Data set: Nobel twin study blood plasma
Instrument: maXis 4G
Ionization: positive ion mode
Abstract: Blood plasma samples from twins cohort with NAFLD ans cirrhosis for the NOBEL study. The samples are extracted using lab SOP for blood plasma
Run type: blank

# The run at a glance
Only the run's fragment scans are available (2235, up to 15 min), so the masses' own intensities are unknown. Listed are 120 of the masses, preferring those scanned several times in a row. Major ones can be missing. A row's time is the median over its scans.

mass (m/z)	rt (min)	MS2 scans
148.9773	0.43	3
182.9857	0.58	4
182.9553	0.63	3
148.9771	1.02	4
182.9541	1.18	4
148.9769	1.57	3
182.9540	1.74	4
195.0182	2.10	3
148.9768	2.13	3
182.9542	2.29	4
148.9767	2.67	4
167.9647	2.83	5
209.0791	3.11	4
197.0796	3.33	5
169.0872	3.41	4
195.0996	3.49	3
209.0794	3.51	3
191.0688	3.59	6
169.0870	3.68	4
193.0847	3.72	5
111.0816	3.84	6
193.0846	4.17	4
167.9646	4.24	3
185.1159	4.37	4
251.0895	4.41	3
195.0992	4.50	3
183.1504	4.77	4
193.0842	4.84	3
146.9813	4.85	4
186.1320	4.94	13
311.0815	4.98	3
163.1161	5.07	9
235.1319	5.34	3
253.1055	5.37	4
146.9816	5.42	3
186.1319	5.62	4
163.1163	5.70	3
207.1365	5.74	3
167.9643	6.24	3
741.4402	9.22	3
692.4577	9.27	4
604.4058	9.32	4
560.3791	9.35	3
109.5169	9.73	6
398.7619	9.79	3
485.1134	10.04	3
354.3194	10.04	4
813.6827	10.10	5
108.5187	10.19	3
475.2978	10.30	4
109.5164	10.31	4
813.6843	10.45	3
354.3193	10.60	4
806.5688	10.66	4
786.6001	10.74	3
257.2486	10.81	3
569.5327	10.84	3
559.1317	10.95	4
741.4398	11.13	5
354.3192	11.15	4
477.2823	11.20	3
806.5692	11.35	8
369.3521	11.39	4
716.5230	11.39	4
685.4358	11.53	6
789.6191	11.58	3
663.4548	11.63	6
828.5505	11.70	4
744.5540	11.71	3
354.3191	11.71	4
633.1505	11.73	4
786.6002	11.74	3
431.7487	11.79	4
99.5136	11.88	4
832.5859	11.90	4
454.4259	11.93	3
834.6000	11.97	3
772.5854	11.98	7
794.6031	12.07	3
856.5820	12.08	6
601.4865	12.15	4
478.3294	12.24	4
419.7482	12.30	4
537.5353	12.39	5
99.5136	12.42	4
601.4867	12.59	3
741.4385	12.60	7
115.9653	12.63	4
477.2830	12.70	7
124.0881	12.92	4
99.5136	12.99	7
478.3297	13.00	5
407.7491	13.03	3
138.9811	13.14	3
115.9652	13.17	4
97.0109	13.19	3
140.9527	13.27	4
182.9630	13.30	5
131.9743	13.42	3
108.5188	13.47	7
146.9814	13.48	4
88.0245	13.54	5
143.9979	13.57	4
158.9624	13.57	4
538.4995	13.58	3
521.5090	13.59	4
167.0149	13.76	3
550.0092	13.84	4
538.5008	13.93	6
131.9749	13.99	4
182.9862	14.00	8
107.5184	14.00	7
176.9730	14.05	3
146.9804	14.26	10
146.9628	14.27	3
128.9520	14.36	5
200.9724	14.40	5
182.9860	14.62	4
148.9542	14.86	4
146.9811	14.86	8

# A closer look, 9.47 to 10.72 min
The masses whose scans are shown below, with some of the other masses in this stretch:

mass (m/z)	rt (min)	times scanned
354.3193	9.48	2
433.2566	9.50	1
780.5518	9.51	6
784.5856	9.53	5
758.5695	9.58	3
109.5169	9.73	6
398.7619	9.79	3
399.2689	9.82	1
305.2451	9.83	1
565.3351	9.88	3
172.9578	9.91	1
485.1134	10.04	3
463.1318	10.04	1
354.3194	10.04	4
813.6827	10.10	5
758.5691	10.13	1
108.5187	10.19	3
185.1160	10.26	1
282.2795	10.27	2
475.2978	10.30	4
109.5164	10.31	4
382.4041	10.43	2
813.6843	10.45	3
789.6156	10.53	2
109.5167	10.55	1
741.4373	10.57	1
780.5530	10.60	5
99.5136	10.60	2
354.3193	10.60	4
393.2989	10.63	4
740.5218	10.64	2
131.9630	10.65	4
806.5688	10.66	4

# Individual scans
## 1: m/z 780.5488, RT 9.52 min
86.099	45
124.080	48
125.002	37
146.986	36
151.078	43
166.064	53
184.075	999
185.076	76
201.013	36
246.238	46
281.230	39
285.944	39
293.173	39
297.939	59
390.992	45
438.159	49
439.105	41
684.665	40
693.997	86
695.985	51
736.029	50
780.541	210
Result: C44H79NO8P+; most likely C44H78NO8P as [M+H]+. No structure assigned. A better scan would help confirm this. Confidence 0.90.
Peaks:
  184.075: C12H10NO+
  166.064: C5H13NO3P+

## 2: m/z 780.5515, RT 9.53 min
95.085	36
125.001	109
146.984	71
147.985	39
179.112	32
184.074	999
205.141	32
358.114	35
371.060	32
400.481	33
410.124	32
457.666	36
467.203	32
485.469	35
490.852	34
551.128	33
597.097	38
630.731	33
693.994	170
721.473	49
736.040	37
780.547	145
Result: Ion formula C42H80NNaO8P+; adduct and structure open. Another ion of the same compound would help confirm this. Confidence 0.98.
Peaks:
  780.547: precursor
  146.984: C4H4O4P+

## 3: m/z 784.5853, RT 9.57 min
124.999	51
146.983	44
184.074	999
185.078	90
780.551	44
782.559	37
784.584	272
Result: [M+H]+ of PC 36:3, C44H82NO8P. Confidence 1.00.
Peaks:
  784.584: precursor
  184.074: C5H15NO4P+

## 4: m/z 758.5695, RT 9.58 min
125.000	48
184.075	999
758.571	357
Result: PC 34:2, C42H80NO8P, [M+H]+; phosphatidylcholine by its class-specific fragments.
Peaks:
  758.571: precursor
  125.000: C2H6O4P+

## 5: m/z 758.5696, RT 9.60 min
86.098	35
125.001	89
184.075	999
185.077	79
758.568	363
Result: Level 3: PC 34:2 | C42H80NO8P | [M+H]+.
Peaks:
  758.568: precursor
  184.075: C12H10NO+

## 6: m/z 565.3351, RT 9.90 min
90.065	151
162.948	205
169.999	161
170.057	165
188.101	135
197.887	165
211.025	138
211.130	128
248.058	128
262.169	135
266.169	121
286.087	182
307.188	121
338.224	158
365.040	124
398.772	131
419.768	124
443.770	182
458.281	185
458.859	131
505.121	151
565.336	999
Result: Ion formula probably C31H49O9+. A better scan would help confirm this. Some main peaks are unassigned, so the spectrum may be mixed.

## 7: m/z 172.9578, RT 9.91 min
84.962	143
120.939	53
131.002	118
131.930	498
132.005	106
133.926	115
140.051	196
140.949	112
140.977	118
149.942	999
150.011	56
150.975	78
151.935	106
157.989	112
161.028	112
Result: Likely inorganic or metal-containing ion. Confidence 0.65.

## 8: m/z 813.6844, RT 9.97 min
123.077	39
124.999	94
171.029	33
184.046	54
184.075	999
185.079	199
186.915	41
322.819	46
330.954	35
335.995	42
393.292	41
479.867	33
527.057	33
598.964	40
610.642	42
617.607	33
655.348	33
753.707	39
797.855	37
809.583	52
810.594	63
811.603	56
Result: Lipid: SM 42:2;O2 (C47H93N2O6P, [M+H]+).
Peaks:
  184.075: C12H10NO+

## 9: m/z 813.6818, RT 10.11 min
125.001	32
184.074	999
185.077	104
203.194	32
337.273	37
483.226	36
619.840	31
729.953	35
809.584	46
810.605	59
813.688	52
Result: Level 3: SM 42:2;O2 | C47H93N2O6P | [M+H]+.
Peaks:
  813.688: precursor
  184.074: C5H15NO4P+

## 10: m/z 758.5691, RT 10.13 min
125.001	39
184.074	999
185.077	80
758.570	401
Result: phosphatidylcholine; PC 34:2; C42H80NO8P; [M+H]+.
Peaks:
  758.570: precursor
  184.074: C5H15NO4P+

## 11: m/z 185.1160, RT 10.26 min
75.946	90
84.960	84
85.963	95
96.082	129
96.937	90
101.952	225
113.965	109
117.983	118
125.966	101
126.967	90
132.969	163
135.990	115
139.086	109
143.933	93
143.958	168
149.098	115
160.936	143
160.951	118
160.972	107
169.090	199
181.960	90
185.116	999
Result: Ion formula probably C10H17O3+. The call may need more than this one scan. Some main peaks are unassigned, so the spectrum may be mixed.

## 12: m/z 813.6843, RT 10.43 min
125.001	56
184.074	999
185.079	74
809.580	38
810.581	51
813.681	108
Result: [M+H]+ of SM 42:2;O2, C47H93N2O6P (rule-based lipid annotation).

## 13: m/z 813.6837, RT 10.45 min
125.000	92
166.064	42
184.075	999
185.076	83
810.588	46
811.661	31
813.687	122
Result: SM 42:2;O2, C47H93N2O6P, [M+H]+; sphingomyelin by its class-specific fragments. Only the total of carbons and double bonds is known.
Peaks:
  813.687: precursor
  125.000: C2H6O4P+

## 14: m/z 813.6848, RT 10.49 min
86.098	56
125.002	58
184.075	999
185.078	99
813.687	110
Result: sphingomyelin; SM 42:2;O2; C47H93N2O6P; [M+H]+. Only the total of carbons and double bonds is known.
Peaks:
  813.687: precursor
  184.075: C12H10NO+

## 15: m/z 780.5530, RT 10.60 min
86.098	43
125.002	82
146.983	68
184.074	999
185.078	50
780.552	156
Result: C44H79NO8P+; most likely C44H78NO8P as [M+H]+. No structure assigned. Confidence 0.98.
Peaks:
  780.552: precursor
  184.074: C5H15NO4P+

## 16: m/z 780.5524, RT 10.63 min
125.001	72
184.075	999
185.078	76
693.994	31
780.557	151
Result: Ion formula C42H80NNaO8P+; adduct and structure open. Another ion of the same compound would help confirm this. Confidence 0.95.
Peaks:
  780.557: precursor
  184.075: C12H10NO+

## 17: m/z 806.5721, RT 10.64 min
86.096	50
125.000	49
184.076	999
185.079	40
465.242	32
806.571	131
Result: [M+H]+ of PC 38:6, C46H80NO8P. Confidence 0.93.
Peaks:
  806.571: precursor
  184.076: C12H10NO+
  125.000: C2H6O4P+
  86.096: C5H12N+

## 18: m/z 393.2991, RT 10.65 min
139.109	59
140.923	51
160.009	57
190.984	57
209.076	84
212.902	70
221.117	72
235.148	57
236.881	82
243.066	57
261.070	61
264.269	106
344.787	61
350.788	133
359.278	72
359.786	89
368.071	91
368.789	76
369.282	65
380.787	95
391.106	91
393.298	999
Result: Ion formula probably C22H42NaO4+. Another ion of the same compound would help confirm this.

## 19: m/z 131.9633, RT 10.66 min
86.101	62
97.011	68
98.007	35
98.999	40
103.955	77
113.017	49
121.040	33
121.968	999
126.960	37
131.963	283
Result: Likely inorganic or metal-containing ion. Confidence 0.80.

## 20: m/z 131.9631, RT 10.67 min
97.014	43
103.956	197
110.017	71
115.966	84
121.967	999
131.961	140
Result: Likely inorganic or metal-containing ion. Confidence 0.80.

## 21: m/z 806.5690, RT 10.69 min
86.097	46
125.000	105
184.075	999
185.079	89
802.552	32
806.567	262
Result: Lipid: PC 38:6 (C46H80NO8P, [M+H]+).
Peaks:
  806.567: precursor
  125.000: C2H6O4P+
  86.097: C5H12N+

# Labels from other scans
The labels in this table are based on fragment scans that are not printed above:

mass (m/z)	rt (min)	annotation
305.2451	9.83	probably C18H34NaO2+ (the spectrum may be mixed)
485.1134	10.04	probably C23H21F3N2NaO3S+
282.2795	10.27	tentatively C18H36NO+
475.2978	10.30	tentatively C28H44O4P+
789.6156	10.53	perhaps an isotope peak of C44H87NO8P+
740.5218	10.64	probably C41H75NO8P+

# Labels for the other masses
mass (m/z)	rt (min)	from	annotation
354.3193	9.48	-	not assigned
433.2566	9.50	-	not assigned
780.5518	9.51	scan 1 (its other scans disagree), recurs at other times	probably C44H78NO8P [M+H]+ (perhaps background, or a peak's tail)
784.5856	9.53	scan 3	PC 36:3, C44H82NO8P [M+H]+
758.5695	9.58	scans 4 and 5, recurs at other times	PC 34:2, C42H80NO8P [M+H]+ (perhaps background, or a peak's tail)
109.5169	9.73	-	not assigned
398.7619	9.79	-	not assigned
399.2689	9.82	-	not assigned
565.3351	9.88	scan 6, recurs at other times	tentatively C31H49O9+ (the spectrum may be mixed) (perhaps background, or a peak's tail)
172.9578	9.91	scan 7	probably an inorganic or metal-containing ion
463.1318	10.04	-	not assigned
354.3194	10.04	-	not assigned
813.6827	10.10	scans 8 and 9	SM 42:2;O2, C47H93N2O6P [M+H]+
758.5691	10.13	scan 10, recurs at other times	PC 34:2, C42H80NO8P [M+H]+ (perhaps background, or a peak's tail)
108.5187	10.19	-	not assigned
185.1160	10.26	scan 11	tentatively C10H17O3+ (the spectrum may be mixed)
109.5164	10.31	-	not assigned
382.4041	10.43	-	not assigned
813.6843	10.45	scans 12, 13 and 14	SM 42:2;O2, C47H93N2O6P [M+H]+
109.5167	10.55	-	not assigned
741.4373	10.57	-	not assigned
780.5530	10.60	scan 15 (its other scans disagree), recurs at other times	probably C44H78NO8P [M+H]+ (perhaps background, or a peak's tail)
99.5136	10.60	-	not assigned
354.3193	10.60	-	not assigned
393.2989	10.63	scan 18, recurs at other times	tentatively C22H42NaO4+ (perhaps background, or a peak's tail)
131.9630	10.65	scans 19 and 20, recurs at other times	probably an inorganic or metal-containing ion (perhaps background, or a peak's tail)
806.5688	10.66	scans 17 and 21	PC 38:6, C46H80NO8P [M+H]+